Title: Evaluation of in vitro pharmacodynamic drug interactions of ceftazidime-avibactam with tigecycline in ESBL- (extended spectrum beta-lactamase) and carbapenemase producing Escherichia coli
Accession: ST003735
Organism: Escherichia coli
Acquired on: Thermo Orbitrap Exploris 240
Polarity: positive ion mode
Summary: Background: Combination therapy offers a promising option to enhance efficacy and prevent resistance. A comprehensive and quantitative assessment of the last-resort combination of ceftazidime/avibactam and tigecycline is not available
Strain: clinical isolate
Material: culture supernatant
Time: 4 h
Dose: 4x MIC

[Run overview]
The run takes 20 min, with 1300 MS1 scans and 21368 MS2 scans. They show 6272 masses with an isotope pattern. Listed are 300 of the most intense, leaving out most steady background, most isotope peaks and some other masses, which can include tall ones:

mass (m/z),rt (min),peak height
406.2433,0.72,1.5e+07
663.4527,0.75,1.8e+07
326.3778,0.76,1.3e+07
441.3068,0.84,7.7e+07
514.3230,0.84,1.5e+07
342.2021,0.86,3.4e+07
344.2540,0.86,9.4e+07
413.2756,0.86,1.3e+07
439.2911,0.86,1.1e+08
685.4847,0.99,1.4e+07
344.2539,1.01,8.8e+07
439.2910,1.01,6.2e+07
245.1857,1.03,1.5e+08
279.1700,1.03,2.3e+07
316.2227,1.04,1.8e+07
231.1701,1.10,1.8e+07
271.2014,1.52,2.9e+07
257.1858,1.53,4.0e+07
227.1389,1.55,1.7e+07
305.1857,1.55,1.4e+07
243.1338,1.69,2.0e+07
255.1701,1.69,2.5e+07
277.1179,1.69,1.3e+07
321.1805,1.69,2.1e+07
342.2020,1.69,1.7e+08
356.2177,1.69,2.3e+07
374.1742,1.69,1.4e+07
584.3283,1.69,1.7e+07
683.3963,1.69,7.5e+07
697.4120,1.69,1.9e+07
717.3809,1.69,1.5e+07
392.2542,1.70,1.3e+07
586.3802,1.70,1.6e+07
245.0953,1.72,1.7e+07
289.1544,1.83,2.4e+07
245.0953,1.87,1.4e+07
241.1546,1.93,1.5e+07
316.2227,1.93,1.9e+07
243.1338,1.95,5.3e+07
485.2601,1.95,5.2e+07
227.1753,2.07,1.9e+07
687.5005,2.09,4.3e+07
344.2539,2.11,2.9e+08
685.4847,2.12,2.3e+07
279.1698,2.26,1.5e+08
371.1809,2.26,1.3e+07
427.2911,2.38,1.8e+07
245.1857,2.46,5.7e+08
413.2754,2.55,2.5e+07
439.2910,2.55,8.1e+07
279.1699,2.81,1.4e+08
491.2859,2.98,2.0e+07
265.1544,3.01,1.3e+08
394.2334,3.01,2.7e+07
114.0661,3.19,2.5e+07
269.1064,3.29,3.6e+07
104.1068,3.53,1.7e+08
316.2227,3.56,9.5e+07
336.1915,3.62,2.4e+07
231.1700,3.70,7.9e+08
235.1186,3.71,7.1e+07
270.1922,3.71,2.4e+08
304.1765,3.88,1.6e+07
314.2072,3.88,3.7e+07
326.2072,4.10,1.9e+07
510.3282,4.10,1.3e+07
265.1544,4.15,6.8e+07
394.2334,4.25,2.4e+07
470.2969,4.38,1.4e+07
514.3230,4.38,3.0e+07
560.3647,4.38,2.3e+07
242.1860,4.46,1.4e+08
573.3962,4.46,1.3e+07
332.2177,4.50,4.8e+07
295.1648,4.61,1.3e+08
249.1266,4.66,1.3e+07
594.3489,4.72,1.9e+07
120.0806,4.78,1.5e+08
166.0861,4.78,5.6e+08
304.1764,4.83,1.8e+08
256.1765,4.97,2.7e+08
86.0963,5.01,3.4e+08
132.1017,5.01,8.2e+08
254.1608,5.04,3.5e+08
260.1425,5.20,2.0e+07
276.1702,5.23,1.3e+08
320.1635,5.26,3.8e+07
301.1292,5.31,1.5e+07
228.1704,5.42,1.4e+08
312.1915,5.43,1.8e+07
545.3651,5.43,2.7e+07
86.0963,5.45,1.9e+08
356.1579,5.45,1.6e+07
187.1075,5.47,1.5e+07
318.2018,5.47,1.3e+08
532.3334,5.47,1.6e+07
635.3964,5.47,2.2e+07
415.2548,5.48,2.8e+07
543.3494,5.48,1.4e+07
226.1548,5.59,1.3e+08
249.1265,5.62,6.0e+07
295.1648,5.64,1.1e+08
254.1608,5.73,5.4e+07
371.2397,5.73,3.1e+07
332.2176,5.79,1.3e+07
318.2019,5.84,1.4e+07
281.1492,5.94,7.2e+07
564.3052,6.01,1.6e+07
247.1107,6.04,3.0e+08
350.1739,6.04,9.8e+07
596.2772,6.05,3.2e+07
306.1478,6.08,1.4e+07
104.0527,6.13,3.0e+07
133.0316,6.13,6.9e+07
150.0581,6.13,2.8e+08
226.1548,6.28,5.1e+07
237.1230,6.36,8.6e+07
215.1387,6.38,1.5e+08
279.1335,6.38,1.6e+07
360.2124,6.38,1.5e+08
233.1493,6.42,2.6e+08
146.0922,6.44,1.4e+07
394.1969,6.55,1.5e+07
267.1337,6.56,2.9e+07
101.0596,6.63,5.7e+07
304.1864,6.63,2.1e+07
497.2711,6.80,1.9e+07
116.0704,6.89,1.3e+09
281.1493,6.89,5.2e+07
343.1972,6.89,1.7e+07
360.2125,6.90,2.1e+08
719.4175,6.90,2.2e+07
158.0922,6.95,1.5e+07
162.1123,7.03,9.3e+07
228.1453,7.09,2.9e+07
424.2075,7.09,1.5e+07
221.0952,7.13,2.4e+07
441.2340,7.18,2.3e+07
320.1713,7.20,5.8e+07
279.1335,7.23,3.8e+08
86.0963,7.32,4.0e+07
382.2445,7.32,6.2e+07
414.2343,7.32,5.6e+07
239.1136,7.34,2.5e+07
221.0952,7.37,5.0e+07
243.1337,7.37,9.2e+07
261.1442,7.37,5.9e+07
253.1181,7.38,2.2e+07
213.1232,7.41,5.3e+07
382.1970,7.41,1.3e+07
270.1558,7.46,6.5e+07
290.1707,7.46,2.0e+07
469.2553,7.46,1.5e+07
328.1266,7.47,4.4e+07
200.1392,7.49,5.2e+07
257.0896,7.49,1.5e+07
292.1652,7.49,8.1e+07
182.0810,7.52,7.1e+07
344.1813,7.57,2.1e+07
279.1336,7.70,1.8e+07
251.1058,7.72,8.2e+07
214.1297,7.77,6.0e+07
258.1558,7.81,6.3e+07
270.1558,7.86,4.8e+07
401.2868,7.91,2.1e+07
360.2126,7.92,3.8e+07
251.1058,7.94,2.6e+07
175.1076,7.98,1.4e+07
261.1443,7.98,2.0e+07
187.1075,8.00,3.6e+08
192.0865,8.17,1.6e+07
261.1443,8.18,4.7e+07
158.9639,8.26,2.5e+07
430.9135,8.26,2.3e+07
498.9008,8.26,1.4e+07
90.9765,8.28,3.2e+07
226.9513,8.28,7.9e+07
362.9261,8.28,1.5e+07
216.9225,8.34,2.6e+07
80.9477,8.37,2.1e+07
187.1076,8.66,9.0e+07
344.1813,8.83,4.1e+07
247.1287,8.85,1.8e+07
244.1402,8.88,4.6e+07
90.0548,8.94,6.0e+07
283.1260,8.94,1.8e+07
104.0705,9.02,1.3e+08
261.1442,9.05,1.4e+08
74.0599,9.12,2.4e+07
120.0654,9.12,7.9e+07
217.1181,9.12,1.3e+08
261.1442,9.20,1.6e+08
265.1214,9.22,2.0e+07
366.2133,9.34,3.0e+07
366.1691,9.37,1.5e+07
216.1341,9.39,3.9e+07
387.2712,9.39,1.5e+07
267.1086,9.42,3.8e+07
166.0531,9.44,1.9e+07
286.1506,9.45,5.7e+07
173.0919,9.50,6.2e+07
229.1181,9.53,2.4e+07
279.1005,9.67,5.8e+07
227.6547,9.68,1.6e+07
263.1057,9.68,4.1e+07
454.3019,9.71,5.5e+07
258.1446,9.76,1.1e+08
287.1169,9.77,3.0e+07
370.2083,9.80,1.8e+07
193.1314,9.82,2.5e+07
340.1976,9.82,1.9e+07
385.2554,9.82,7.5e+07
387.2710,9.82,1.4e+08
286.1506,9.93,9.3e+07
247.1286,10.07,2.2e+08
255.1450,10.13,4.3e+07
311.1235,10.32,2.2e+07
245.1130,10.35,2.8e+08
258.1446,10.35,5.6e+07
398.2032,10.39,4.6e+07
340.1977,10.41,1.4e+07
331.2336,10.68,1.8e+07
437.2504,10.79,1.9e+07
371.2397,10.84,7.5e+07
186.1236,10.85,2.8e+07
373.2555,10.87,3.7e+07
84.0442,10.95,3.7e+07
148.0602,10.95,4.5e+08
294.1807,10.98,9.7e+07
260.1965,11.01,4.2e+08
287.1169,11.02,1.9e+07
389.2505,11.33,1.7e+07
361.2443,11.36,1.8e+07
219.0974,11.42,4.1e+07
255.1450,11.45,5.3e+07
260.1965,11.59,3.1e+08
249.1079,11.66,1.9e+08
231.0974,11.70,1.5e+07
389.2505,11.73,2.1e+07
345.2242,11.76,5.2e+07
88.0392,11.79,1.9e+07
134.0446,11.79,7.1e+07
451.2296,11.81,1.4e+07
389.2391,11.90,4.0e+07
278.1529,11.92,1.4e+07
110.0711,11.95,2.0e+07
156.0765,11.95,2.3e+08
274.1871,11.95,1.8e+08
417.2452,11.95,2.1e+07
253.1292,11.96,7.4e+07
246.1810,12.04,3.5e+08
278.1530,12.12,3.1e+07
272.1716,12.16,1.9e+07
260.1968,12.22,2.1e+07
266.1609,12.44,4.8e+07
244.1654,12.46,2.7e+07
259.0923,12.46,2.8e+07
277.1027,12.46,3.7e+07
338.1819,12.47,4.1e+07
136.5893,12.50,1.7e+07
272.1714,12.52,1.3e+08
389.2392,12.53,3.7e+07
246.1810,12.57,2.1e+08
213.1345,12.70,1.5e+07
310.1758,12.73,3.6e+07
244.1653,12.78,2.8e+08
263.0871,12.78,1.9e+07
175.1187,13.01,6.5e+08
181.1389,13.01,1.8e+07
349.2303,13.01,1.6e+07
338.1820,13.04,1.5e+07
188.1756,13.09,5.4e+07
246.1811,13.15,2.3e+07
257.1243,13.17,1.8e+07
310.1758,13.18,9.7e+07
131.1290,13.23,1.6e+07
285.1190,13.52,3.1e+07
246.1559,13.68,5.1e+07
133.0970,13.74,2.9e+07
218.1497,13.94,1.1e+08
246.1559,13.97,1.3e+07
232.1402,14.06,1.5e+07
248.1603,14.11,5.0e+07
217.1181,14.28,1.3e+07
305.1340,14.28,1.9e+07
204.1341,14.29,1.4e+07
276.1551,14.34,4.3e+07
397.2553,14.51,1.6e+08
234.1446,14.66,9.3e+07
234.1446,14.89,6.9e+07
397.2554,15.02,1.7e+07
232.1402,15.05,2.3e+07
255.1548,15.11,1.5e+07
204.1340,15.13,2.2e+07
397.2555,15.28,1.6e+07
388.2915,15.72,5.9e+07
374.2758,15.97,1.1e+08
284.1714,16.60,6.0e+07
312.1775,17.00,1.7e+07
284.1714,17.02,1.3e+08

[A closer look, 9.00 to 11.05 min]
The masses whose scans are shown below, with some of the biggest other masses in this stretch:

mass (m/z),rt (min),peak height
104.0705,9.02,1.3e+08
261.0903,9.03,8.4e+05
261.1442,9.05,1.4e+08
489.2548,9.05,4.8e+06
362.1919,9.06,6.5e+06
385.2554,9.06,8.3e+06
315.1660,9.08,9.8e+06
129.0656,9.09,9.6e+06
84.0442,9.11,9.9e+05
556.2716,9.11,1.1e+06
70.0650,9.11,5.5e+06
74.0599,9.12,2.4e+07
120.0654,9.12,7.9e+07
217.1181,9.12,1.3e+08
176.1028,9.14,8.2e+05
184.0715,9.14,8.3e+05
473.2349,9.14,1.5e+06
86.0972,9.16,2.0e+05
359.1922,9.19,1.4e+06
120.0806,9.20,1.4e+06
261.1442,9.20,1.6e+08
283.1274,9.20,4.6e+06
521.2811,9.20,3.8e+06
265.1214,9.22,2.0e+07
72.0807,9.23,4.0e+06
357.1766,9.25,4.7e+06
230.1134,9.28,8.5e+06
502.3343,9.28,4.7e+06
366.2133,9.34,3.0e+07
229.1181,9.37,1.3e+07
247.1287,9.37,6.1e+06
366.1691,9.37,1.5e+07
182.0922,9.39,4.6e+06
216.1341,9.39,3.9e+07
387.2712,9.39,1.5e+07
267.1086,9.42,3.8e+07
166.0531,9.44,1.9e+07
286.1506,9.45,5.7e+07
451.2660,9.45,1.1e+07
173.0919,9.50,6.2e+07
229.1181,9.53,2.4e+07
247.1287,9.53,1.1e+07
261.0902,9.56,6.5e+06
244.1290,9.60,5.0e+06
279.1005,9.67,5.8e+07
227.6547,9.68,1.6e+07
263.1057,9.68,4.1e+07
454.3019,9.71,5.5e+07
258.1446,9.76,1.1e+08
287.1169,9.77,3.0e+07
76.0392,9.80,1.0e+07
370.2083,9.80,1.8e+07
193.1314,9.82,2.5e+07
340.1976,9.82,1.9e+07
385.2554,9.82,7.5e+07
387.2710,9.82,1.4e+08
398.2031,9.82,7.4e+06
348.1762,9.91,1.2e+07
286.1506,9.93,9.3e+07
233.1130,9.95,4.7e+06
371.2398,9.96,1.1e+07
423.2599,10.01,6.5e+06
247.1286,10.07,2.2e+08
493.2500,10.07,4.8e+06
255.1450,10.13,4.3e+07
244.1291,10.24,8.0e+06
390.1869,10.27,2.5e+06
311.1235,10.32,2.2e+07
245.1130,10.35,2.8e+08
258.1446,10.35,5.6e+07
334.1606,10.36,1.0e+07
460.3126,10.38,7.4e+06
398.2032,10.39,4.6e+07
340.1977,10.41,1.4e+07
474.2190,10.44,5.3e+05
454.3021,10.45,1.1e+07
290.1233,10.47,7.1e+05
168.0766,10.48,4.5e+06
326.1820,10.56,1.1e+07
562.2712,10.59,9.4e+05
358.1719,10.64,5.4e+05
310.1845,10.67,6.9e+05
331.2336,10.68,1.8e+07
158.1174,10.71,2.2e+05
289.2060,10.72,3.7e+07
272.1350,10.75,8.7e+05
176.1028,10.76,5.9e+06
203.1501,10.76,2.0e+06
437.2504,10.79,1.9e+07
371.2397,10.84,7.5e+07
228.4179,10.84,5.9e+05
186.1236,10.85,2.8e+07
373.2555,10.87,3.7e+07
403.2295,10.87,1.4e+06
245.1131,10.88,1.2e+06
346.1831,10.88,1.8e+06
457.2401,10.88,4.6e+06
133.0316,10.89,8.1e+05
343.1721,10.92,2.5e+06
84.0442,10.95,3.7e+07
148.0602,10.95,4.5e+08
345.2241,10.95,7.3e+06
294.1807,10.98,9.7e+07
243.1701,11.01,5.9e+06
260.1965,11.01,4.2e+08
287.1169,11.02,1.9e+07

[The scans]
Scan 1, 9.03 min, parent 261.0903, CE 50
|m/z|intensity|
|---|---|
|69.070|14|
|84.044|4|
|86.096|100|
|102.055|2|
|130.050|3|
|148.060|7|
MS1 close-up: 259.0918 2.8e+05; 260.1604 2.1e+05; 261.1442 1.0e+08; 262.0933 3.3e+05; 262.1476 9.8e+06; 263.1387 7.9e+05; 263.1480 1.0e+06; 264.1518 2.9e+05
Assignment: Low-mass fragments fit 148.060 C5H10NO4+, 86.096 C5H12N+, 69.070 C5H9+. Commonly read as 86.096 (leucine or isoleucine immonium), though other structures fit. No confident formula. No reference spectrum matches. The spectrum may be mixed.

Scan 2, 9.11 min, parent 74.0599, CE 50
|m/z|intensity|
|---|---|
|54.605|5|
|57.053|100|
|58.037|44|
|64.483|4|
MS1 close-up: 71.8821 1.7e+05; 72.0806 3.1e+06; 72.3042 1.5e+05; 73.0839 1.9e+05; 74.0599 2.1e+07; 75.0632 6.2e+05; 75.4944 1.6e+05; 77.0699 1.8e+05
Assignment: Ion formula C3H8NO+; adduct and structure open. Possibly formed in the source. Some main peaks are unassigned, so the spectrum may be mixed.

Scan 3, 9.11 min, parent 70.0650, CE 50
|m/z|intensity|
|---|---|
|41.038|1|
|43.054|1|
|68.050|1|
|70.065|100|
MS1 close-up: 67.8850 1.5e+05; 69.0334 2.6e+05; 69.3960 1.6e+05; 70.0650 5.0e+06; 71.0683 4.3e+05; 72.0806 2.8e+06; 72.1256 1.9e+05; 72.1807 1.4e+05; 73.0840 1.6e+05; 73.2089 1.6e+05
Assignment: Precursor loses HCN to 43.054. Fragment formulas: 43.054 C3H7+, 41.038 C3H5+. Ion formula C4H8N+; adduct and structure open.

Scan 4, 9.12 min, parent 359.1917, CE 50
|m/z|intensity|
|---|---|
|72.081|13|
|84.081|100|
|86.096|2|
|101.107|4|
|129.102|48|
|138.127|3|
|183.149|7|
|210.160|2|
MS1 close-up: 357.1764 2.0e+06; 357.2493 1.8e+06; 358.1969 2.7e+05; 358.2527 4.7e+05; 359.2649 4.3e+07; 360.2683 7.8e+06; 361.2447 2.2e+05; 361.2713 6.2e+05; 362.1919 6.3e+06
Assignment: Fragments: 183.149 C10H19N2O+, 129.102 C6H13N2O+, 84.081 C5H10N+, 72.081 C4H10N+. Likely formula C15H26N4O6 ([M+H]+, ion C15H27N4O6+). The spectrum may be mixed.

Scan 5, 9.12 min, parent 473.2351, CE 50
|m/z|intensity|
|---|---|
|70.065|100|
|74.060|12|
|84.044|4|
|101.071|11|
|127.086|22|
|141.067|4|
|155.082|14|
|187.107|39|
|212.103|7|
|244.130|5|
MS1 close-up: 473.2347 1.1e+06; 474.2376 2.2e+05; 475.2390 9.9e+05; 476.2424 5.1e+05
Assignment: Assigned ions: 187.107 C8H15N2O3+, 155.082 C7H11N2O2+, 127.086 C6H11N2O+, 70.065 C4H8N+. Likely formula C19H32N6O8 ([M+H]+, ion C19H33N6O8+). Likely class: Polypeptides.

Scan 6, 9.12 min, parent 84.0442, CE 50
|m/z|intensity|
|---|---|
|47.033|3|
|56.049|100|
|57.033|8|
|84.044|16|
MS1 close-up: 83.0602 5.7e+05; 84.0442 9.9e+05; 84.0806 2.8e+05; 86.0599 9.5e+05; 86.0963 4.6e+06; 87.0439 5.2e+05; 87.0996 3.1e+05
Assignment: Precursor loses CO to 56.049. Assigned ions: 57.033 C3H5O+, 56.049 C3H6N+. Likely formula C4H5NO ([M+H]+, ion C4H6NO+).

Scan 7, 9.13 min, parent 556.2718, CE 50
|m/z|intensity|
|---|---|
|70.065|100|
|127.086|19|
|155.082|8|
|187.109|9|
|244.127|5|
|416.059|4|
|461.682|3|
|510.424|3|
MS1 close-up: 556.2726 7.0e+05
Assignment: Fragment formulas: 155.082 C7H11N2O2+, 127.086 C6H11N2O+, 70.065 C4H8N+. Best ion formula, uncertain: C23H38N7O9+.

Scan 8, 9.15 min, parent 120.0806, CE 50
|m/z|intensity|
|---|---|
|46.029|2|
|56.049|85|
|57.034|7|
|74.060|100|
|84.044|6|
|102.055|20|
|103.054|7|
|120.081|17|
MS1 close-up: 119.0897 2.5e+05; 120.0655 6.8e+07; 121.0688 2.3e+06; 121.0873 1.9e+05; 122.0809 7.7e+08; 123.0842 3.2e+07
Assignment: Assigned ions: 103.054 C8H7+, 56.049 C3H6N+. Ion formula C8H10N+; adduct and structure open. Possibly formed in the source. Some main peaks are unassigned, so the spectrum may be mixed. The spectrum may be mixed.

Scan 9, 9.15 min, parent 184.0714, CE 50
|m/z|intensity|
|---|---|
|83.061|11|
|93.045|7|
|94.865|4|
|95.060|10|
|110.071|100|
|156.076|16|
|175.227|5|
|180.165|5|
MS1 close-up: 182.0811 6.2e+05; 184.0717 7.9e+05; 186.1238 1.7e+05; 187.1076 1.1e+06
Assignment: Precursor loses CO to 156.076, C2H2O3 to 110.071. Tentatively 2-formamido-3-(1H-imidazol-5-yl)propanoic acid, O=CNC(Cc1cnc[nH]1)C(=O)O (C7H9N3O3, [M+H]+). Likely class: Carboxylic acids and derivatives.
Possible structures for C7H9N3O3 [M+H]+ (probability): 2-formamido-3-(1H-imidazol-5-yl)propanoic acid, O=CNC(Cc1cnc[nH]1)C(=O)O 0.64; something else 0.36

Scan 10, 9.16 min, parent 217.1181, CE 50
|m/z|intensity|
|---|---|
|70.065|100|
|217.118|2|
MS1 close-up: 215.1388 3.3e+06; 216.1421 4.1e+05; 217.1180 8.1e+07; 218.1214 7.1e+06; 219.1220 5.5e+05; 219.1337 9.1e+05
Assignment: Likely formula C9H16N2O4 ([M+H]+, ion C9H17N2O4+). Likely class: Carboxylic acids and derivatives. A better scan would help confirm this.
Possible structures for C9H16N2O4 [M+H]+ (probability): prolylthreonine, CC(O)C(NC(=O)C1CCCN1)C(=O)O 0.40; something else 0.60

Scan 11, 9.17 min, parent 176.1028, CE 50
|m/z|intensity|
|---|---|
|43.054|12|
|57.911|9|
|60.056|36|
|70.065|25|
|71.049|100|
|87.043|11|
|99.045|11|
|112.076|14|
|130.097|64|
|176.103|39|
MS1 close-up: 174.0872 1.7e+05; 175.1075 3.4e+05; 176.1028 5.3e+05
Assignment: Precursor loses CH2O2 to 130.097. Fragment formulas: 130.097 C5H12N3O+, 71.049 C4H7O+. Tentatively 5-Guanidino-2-hydroxypentanoic acid, N=C(N)NCCCC(O)C(=O)O (C6H13N3O3, [M+H]+).
Possible structures for C6H13N3O3 [M+H]+ (probability): 5-Guanidino-2-hydroxypentanoic acid, N=C(N)NCCCC(O)C(=O)O 0.61; something else 0.39

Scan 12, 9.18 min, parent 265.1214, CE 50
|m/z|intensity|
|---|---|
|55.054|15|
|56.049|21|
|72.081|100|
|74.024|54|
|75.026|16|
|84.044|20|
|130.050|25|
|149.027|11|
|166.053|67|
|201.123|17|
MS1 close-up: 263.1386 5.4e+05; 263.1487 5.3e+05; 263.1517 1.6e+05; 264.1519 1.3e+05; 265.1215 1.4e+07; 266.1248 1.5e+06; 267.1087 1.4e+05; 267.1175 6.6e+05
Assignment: Fragment formulas: 166.053 C5H12NO3S+, 130.050 C5H8NO3+, 74.024 C2H4NO2+, 72.081 C4H10N+. [M+H]+ of C10H20N2O4S; a weak lead is CC(C)C(N)C(=O)NC(CC[S+](C)[O-])C(=O)O or something close to it. Likely class: Carboxylic acids and derivatives.

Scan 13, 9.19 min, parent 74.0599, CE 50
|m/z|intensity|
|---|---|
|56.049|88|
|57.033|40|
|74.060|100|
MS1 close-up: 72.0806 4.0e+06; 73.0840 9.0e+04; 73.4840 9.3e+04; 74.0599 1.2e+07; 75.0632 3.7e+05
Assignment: Precursor loses NH3 to 57.033, H2O to 56.049. Assigned ions: 57.033 C3H5O+, 56.049 C3H6N+. Likely formula C3H7NO ([M+H]+, ion C3H8NO+).
Possible structures for C3H7NO [M+H]+ (probability): Aminoacetone, CC(=O)CN 0.23; something else 0.77

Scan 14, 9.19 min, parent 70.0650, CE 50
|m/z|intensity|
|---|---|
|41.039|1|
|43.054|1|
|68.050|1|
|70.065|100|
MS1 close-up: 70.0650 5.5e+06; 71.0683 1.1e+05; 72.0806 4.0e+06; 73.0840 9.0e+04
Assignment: Precursor loses HCN to 43.054. Fragments: 43.054 C3H7+, 41.039 C3H5+. Ion formula C4H8N+; adduct and structure open.

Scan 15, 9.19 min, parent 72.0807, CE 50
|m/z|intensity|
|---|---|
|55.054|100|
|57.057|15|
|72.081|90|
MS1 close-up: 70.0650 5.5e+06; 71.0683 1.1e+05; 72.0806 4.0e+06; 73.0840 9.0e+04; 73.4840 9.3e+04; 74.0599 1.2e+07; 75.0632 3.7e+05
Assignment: Precursor loses NH3 to 55.054. Ion formula C4H10N+; adduct and structure open. Possibly formed in the source.

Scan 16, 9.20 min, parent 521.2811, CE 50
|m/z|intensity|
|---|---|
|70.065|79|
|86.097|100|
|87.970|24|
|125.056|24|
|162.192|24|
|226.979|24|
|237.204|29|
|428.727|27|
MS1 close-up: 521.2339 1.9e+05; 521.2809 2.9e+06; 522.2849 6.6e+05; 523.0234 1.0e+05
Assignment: Likely Leu-Glu, CC(C)CC(N)C(=O)NC(CCC(=O)O)C(=O)O or a close isomer (C11H20N2O5, [2M+H]+). Likely class: Carboxylic acids and derivatives. This ion alone may not settle the call.

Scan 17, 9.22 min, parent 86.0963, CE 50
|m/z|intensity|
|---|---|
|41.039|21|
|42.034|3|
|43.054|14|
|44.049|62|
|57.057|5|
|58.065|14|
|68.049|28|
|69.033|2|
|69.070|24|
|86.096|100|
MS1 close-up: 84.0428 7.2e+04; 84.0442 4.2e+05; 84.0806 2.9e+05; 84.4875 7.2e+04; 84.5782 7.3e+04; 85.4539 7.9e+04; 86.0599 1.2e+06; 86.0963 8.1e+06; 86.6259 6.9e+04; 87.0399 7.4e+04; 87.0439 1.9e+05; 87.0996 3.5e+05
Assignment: Precursor loses NH3 to 69.070, C2H4 to 58.065, C3H6 to 44.049, C2H7N to 41.039. Peaks explained: 69.070 C5H9+, 58.065 C3H8N+, 44.049 C2H6N+, 43.054 C3H7+, 42.034 C2H4N+, 41.039 C3H5+. Likely formula C5H11N ([M+H]+, ion C5H12N+).
Possible structures for C5H11N [M+H]+ (probability): pentan-2-imine, CCCC(C)=N 0.07; 2-methylbutan-1-imine, CCC(C)C=N 0.03; something else 0.90

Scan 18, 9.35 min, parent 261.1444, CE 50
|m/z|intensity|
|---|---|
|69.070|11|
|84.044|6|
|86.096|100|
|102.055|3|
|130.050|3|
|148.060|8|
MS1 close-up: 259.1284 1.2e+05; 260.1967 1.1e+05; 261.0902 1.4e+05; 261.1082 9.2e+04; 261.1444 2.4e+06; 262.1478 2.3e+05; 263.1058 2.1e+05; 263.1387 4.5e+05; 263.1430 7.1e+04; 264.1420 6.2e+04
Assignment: Comes out with scan 16, and the two masses fit one molecule, C11H20N2O5, as [2M+H]+ there and [M+H]+ here. Characteristic ions: 86.096 leucine/isoleucine immonium. Putatively Leu-Glu (C11H20N2O5, [M+H]+): CC(C)CC(N)C(=O)NC(CCC(=O)O)C(=O)O Alternative with the same formula: Isoleucylglutamate (CCC(C)C(N)C(=O)NC(CCC(=O)O)C(=O)O). (Organic acids and derivatives > Carboxylic acids and derivatives)

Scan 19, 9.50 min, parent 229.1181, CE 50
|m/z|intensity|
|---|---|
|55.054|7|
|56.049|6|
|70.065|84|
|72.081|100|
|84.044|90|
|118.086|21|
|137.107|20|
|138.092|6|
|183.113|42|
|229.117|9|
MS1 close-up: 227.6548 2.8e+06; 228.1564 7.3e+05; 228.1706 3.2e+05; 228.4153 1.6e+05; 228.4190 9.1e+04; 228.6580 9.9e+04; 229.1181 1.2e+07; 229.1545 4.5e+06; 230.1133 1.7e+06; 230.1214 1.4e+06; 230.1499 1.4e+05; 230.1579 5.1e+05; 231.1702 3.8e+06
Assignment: Assigned ions: 183.113 C9H15N2O2+, 84.044 C4H6NO+, 72.081 C4H10N+, 70.065 C4H8N+. Ion formula C10H17N2O4+; adduct and structure open. Likely class: Carboxylic acids and derivatives.
Possible structures for C10H16N2O4 [M+H]+ (probability): Pyroglutamylvaline, CC(C)C(NC(=O)C1CCC(=O)N1)C(=O)O 0.29; 3-(3,6-dioxo-5-propan-2-ylpiperazin-2-yl)propanoic acid, CC(C)C1NC(=O)C(CCC(=O)O)NC1=O 0.07; something else 0.64

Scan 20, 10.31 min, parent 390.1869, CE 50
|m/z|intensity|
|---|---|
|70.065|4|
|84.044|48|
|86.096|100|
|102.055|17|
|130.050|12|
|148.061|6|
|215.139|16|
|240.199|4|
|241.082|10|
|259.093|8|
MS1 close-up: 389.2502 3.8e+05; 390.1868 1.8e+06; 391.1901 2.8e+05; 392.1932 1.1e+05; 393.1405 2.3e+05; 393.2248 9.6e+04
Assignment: Peaks explained: 215.139 C10H19N2O3+, 102.055 C4H8NO2+, 86.096 C5H12N+, 84.044 C4H6NO+. Likely formula C16H27N3O8 ([M+H]+, ion C16H28N3O8+). Likely class: Carboxylic acids and derivatives.
Possible structures for C16H27N3O8 [M+H]+ (probability): Leu-Glu-Glu, CC(C)CC(N)C(=O)NC(CCC(=O)O)C(=O)NC(CCC(=O)O)C(=O)O 0.12; Ile-Glu-Glu, CCC(C)C(N)C(=O)NC(CCC(=O)O)C(=O)NC(CCC(=O)O)C(=O)O 0.10; something else 0.78

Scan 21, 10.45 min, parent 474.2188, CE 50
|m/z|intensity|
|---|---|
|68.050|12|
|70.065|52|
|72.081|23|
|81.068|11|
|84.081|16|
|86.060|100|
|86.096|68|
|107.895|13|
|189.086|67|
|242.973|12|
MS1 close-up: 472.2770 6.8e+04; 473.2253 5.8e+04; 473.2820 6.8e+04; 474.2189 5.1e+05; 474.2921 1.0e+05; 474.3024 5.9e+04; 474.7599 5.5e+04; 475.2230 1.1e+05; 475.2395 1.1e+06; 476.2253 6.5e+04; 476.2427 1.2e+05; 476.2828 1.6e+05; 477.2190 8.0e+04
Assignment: Peaks explained: 86.096 C5H12N+, 86.060 C4H8NO+. Likely formula C19H31N5O9 ([M+H]+, ion C19H32N5O9+).

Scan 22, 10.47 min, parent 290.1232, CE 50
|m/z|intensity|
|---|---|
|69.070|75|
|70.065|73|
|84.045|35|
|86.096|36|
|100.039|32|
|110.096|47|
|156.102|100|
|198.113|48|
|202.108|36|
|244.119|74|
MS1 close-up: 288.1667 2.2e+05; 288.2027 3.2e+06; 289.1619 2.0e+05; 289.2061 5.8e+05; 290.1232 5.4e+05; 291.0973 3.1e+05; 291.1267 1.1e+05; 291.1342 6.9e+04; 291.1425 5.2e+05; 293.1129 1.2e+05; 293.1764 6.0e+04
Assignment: Likely formula C12H19NO7 ([M+H]+, ion C12H20NO7+). Likely class: Carboxylic acids and derivatives.

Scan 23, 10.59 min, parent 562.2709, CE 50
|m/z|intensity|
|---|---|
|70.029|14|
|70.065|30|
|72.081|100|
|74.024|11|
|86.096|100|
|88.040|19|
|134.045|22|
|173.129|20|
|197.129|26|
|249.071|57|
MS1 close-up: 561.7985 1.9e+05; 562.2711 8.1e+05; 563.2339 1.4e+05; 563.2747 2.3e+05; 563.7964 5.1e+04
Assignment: Fragments: 249.071 C8H13N2O7+, 86.096 C5H12N+, 72.081 C4H10N+. Likely formula C23H39N5O11 ([M+H]+, ion C23H40N5O11+).

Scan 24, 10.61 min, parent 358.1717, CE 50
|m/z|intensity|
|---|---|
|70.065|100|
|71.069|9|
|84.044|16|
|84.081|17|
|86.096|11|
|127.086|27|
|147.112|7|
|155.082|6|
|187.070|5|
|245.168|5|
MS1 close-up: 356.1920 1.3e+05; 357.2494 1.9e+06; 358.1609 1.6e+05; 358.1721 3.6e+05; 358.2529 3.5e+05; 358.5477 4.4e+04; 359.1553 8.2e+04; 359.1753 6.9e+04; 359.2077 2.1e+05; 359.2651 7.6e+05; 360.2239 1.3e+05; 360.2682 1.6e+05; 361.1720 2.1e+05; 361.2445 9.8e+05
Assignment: Likely formula C14H23N5O6 ([M+H]+, ion C14H24N5O6+). Likely class: Polypeptides.

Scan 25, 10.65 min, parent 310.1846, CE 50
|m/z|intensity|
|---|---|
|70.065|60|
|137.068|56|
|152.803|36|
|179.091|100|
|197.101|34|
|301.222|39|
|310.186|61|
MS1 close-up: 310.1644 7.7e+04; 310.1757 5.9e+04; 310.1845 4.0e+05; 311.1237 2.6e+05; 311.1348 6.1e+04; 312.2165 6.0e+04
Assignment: Fragments: 197.101 C6H14N4NaO2+, 179.091 C6H12N4NaO+, 137.068 C5H10N2NaO+, 70.065 C4H8N+. Likely formula C12H25N5O3 ([M+Na]+, ion C12H25N5NaO3+). Likely class: Carboxylic acids and derivatives.

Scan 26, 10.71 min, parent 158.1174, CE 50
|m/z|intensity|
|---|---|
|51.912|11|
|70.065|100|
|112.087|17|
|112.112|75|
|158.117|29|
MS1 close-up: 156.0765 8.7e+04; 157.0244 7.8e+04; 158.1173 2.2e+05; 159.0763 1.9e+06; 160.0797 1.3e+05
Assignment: Fragment formulas: 112.112 C7H14N+, 70.065 C4H8N+. Likely formula C8H15NO2 ([M+H]+, ion C8H16NO2+). Likely class: Carboxylic acids and derivatives.
Possible structures for C8H15NO2 [M+H]+ (probability): 1-propylpyrrolidine-2-carboxylic acid, CCCN1CCCC1C(=O)O 0.26; 1-propan-2-ylpyrrolidine-2-carboxylic acid, CC(C)N1CCCC1C(=O)O 0.04; something else 0.70

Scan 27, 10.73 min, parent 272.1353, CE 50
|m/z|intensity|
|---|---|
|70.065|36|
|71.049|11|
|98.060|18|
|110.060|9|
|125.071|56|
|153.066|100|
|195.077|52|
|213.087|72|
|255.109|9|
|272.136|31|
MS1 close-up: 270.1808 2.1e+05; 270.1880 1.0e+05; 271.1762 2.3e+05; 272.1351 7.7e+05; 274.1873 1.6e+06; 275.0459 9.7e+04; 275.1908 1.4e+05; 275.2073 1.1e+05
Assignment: Fragments: 213.087 C9H13N2O4+, 195.077 C9H11N2O3+, 153.066 C7H9N2O2+, 125.071 C6H9N2O+. Likely formula C10H17N5O4 ([M+H]+, ion C10H18N5O4+). Likely class: Carboxylic acids and derivatives.
Possible structures for C10H17N5O4 [M+H]+ (probability): cyclo(L-arginyl-aspartyl), N=C(N)NCCCC1NC(=O)C(CC(=O)O)NC1=O 0.39; something else 0.61

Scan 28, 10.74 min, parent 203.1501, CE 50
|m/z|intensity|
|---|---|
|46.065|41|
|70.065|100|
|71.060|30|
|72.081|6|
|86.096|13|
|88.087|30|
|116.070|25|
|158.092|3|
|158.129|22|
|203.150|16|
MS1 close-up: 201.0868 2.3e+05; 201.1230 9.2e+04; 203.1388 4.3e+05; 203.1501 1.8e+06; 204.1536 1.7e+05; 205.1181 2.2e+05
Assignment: Likely formula C8H18N4O2 ([M+H]+, ion C8H19N4O2+). Likely class: Carboxylic acids and derivatives.

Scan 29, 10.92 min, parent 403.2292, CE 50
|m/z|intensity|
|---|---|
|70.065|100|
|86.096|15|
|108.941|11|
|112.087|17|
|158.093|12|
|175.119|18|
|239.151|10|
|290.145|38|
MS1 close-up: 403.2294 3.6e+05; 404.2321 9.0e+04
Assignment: Likely formula C16H30N6O6 ([M+H]+, ion C16H31N6O6+).
Possible structures for C16H30N6O6 [M+H]+ (probability): Arg-Asp-Ile, CCC(C)C(NC(=O)C(CC(=O)O)NC(=O)C(N)CCCN=C(N)N)C(=O)O 0.15; Arg-Asp-Leu, CC(C)CC(NC(=O)C(CC(=O)O)NC(=O)C(N)CCCN=C(N)N)C(=O)O 0.07; something else 0.78

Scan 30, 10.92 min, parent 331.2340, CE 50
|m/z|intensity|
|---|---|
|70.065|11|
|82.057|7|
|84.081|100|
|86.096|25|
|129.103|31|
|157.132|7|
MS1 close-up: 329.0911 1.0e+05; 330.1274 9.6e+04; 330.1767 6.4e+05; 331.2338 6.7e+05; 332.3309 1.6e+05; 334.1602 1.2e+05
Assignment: Fragment formulas: 129.103 C6H13N2O+, 86.096 C5H12N+, 84.081 C5H10N+, 70.065 C4H8N+. Likely formula C15H30N4O4 ([M+H]+, ion C15H31N4O4+).
Possible structures for C15H30N4O4 [M+H]+ (probability): Lys-Ile-Ala, CCC(C)C(NC(=O)C(N)CCCCN)C(=O)NC(C)C(=O)O 0.18; Lys-Leu-Ala, CC(C)CC(NC(=O)C(N)CCCCN)C(=O)NC(C)C(=O)O 0.04; something else 0.78

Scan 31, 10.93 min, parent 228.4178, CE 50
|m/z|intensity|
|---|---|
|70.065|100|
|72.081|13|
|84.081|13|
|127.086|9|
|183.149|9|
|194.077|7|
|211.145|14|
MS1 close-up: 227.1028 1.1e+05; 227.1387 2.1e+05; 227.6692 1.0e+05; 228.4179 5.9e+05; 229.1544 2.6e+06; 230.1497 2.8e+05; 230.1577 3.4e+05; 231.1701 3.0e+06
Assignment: No confident formula. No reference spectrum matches.

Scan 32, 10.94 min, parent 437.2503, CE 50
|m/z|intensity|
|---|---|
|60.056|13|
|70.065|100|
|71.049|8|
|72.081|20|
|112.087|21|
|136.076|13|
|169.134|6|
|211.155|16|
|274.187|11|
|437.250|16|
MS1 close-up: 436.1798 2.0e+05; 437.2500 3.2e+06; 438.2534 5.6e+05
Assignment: [M+H]+ of C20H32N6O5; a weak lead is Arg-Val-Tyr, CC(C)C(NC(=O)C(N)CCCN=C(N)N)C(=O)NC(Cc1ccc(O)cc1)C(=O)O or something close to it. Likely class: Polypeptides.

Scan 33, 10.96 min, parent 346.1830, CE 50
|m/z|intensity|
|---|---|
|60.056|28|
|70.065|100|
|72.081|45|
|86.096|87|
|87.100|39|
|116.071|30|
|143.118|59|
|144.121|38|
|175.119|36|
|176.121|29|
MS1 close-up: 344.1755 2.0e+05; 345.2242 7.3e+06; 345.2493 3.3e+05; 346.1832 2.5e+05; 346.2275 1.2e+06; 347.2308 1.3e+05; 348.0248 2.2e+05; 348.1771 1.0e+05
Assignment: Likely formula C12H23N7O5 ([M+H]+, ion C12H24N7O5+). A better scan would help confirm this. The spectrum may be mixed.
Possible structures for C12H23N7O5 [M+H]+ (probability): CC(NC(=O)CNC(N)=O)C(=O)NC(CCCNC(=N)N)C(=O)O (in silico) 0.11; something else 0.89

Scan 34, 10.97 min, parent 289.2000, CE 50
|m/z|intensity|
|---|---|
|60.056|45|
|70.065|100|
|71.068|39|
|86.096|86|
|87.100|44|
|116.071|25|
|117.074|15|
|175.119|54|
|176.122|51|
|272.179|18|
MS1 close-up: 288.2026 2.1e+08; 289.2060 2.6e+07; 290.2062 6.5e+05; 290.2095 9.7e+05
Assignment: Low-mass fragments fit 86.096 C5H12N+, 70.065 C4H8N+. Commonly read as 86.096 (leucine or isoleucine immonium), 70.065 (proline immonium), though other structures fit. No confident formula. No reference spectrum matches. The spectrum may be mixed.

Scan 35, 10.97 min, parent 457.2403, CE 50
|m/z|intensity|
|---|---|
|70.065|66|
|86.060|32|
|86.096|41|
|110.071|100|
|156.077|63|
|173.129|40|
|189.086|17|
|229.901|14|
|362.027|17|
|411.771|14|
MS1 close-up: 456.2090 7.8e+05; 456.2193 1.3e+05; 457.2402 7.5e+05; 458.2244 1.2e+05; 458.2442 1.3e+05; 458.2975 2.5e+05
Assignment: Fragments: 156.077 C6H10N3O2+, 110.071 C5H8N3+, 86.096 C5H12N+, 70.065 C4H8N+. Best ion formula, uncertain: C19H33N6O7+.

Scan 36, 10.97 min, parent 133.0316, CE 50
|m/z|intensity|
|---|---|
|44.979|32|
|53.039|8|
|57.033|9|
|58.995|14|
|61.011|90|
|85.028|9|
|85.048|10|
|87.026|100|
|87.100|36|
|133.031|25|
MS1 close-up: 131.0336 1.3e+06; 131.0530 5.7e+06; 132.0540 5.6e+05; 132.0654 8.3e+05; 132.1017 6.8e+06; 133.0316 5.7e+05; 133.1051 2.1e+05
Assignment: Precursor loses CH2O2 to 87.026. Assigned product ions: 87.026 C4H7S+, 61.011 C2H5S+, 44.979 CHS+. Likely formula C5H8O2S ([M+H]+, ion C5H9O2S+).
Possible structures for C5H8O2S [M+H]+ (probability): 3-methylsulfanyloxolan-2-one, CSC1CCOC1=O 0.42; something else 0.58

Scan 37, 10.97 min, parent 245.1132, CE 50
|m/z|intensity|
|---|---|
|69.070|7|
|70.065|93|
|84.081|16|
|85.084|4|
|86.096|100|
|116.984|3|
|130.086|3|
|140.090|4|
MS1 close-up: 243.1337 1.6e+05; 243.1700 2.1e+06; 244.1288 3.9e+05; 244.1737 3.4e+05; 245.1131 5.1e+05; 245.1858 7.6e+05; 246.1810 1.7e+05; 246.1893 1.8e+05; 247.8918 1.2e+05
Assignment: Fragment formulas: 86.096 C5H12N+, 70.065 C4H8N+. Best ion formula, uncertain: C10H17N2O5+. Likely class: Carboxylic acids and derivatives. The spectrum may be mixed.
Possible structures for C10H16N2O5 [M+H]+ (probability): Prolylglutamic acid, O=C(O)CCC(NC(=O)C1CCCN1)C(=O)O 0.13; Glu-Pro, NC(CCC(=O)O)C(=O)N1CCCC1C(=O)O 0.03; something else 0.84

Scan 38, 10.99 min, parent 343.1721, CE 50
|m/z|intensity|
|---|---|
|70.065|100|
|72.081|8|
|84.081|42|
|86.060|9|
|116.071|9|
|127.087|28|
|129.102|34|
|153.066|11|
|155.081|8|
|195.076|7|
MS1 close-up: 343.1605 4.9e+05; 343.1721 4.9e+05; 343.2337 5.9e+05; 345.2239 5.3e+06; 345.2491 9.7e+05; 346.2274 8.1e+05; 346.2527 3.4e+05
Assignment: Ion formula C13H23N6O5+; adduct and structure open. A better scan would help confirm this. The spectrum may be mixed.

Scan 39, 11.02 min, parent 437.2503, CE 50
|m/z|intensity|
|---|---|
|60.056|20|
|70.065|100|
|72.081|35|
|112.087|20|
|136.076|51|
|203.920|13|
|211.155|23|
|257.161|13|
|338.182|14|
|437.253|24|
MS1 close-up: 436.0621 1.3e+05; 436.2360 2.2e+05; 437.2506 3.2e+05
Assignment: Fragments: 136.076 C8H10NO+, 72.081 C4H10N+, 70.065 C4H8N+. Likely formula C20H32N6O5 ([M+H]+, ion C20H33N6O5+). Likely class: Polypeptides.
Possible structures for C20H32N6O5 [M+H]+ (probability): Arg-Val-Tyr, CC(C)C(NC(=O)C(N)CCCN=C(N)N)C(=O)NC(Cc1ccc(O)cc1)C(=O)O 0.17; something else 0.83

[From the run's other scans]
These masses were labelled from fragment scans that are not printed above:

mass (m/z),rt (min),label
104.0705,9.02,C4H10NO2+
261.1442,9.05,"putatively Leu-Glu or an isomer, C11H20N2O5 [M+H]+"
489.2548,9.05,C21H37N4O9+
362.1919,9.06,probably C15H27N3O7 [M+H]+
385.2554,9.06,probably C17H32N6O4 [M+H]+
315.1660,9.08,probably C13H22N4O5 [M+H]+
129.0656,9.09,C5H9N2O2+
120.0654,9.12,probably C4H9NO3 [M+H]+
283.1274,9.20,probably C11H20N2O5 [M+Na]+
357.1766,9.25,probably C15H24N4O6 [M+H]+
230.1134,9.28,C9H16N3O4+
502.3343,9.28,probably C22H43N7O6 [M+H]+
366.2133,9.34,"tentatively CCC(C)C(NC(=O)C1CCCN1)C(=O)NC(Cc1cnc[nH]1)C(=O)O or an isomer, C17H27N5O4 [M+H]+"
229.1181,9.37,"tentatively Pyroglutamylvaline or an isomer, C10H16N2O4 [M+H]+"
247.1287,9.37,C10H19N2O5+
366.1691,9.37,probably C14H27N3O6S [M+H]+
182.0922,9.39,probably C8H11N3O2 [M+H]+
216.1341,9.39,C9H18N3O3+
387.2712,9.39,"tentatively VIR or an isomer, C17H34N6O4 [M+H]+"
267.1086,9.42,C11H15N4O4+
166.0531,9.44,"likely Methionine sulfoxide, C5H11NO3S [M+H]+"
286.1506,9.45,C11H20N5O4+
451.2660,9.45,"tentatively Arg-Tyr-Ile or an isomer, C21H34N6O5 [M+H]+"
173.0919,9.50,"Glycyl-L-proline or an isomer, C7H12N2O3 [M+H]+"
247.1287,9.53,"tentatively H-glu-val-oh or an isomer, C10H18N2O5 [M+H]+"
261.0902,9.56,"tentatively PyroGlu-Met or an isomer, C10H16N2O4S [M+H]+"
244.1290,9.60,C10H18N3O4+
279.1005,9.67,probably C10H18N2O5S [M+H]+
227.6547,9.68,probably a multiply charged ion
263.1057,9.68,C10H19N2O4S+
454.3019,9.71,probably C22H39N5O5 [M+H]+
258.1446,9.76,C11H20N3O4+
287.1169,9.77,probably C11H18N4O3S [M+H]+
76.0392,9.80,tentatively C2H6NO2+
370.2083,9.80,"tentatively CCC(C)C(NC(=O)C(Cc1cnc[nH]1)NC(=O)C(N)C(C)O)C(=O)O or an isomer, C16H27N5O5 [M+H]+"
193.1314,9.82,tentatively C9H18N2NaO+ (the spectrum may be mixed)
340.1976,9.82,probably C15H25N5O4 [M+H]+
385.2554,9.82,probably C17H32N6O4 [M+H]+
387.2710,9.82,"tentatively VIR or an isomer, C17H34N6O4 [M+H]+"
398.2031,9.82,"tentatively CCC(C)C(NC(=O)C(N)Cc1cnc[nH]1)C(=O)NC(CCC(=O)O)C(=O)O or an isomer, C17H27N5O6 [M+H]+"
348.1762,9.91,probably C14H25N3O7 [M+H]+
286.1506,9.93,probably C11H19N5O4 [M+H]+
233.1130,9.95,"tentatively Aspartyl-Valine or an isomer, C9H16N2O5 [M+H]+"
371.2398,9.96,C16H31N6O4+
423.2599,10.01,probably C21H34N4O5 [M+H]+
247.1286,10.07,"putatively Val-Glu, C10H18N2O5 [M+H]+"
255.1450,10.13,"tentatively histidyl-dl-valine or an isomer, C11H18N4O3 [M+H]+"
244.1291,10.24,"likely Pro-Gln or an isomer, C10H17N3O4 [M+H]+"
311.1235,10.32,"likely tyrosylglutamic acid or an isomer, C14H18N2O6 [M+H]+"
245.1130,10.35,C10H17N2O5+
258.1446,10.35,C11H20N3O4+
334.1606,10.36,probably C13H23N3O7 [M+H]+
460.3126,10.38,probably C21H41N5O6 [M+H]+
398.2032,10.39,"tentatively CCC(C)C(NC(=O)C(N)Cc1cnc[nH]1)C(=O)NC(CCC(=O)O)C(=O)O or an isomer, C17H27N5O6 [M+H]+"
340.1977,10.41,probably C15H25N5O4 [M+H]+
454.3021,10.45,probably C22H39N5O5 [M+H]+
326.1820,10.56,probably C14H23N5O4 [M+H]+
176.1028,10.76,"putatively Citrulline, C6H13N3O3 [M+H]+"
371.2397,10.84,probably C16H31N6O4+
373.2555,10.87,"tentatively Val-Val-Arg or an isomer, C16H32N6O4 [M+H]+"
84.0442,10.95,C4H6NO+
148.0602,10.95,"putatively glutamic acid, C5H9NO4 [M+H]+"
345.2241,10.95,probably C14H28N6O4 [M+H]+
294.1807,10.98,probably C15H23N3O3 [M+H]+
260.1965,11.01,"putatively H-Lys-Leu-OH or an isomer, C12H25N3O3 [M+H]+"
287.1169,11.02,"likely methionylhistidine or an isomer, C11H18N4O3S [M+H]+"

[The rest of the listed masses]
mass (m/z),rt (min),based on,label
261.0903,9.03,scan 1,unlabelled
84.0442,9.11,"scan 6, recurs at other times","probably C4H5NO [M+H]+ (perhaps background, or a peak's tail)"
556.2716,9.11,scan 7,tentatively C23H38N7O9+
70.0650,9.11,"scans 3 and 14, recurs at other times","C4H8N+ (perhaps background, or a peak's tail)"
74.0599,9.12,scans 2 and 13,probably C3H7NO [M+H]+
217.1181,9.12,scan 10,probably C9H16N2O4 [M+H]+
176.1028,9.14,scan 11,"tentatively 5-Guanidino-2-hydroxypentanoic acid, C6H13N3O3 [M+H]+"
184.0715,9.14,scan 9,"tentatively 2-formamido-3-(1H-imidazol-5-yl)propanoic acid, C7H9N3O3 [M+H]+"
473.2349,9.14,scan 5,probably C19H32N6O8 [M+H]+
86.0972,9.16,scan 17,probably C5H11N [M+H]+
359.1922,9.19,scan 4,probably C15H26N4O6 [M+H]+ (the spectrum may be mixed)
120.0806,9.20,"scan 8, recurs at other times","probably C8H10N+ (the spectrum may be mixed) (perhaps background, or a peak's tail)"
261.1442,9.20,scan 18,"putatively Leu-Glu or an isomer, C11H20N2O5 [M+H]+"
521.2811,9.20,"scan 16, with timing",probably [2M+H]+ of the molecule that gives 261.1442 (putatively Leu-Glu or an isomer)
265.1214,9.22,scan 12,"tentatively CC(C)C(N)C(=O)NC(CC[S+](C)[O-])C(=O)O or an isomer, C10H20N2O4S [M+H]+"
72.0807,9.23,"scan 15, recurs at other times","C4H10N+ (perhaps background, or a peak's tail)"
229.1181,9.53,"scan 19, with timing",probably [M+H-H2O]+ of the molecule that gives 247.1287 (tentatively H-glu-val-oh or an isomer)
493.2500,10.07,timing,probably [2M+H]+ of the molecule that gives 247.1286 (putatively Val-Glu)
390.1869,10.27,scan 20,probably C16H27N3O8 [M+H]+
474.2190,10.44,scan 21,probably C19H31N5O9 [M+H]+
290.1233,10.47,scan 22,probably C12H19NO7 [M+H]+
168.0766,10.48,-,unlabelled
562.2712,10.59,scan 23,probably C23H39N5O11 [M+H]+
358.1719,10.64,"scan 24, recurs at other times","probably C14H23N5O6 [M+H]+ (perhaps background, or a peak's tail)"
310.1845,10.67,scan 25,probably C12H25N5O3 [M+Na]+
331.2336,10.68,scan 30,probably C15H30N4O4 [M+H]+
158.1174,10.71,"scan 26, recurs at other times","probably C8H15NO2 [M+H]+ (perhaps background, or a peak's tail)"
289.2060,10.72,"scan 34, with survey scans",probably an isotope peak of 288.2027
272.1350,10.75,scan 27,probably C10H17N5O4 [M+H]+
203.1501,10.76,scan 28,probably C8H18N4O2 [M+H]+
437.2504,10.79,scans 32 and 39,"tentatively Arg-Val-Tyr or an isomer, C20H32N6O5 [M+H]+"
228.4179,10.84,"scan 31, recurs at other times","unlabelled (perhaps background, or a peak's tail)"
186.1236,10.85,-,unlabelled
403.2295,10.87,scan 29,probably C16H30N6O6 [M+H]+
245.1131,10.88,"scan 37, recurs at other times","tentatively C10H17N2O5+ (the spectrum may be mixed) (perhaps background, or a peak's tail)"
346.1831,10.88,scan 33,probably C12H23N7O5 [M+H]+ (the spectrum may be mixed)
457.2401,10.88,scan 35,tentatively C19H33N6O7+
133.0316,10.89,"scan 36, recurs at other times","probably C5H8O2S [M+H]+ (perhaps background, or a peak's tail)"
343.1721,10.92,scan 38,probably C13H23N6O5+ (the spectrum may be mixed)
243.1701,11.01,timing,probably [M+H-NH3]+ of the molecule that gives 260.1965 (putatively H-Lys-Leu-OH or an isomer)

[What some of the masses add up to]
- At 9.20 min, 2 masses probably come from one molecule, putatively Leu-Glu or an isomer (C11H20N2O5): 261.1442 [M+H]+ and 521.2811 [2M+H]+.
- At 9.53 min, 2 masses probably come from one molecule, tentatively H-glu-val-oh or an isomer (C10H18N2O5): 247.1287 [M+H]+ and 229.1181 [M+H-H2O]+.
- At 10.07 min, 2 masses probably come from one molecule, putatively Val-Glu (C10H18N2O5): 247.1286 [M+H]+ and 493.2500 [2M+H]+.
- At 11.01 min, 2 masses probably come from one molecule, putatively H-Lys-Leu-OH or an isomer (C12H25N3O3): 260.1965 [M+H]+ and 243.1701 [M+H-NH3]+.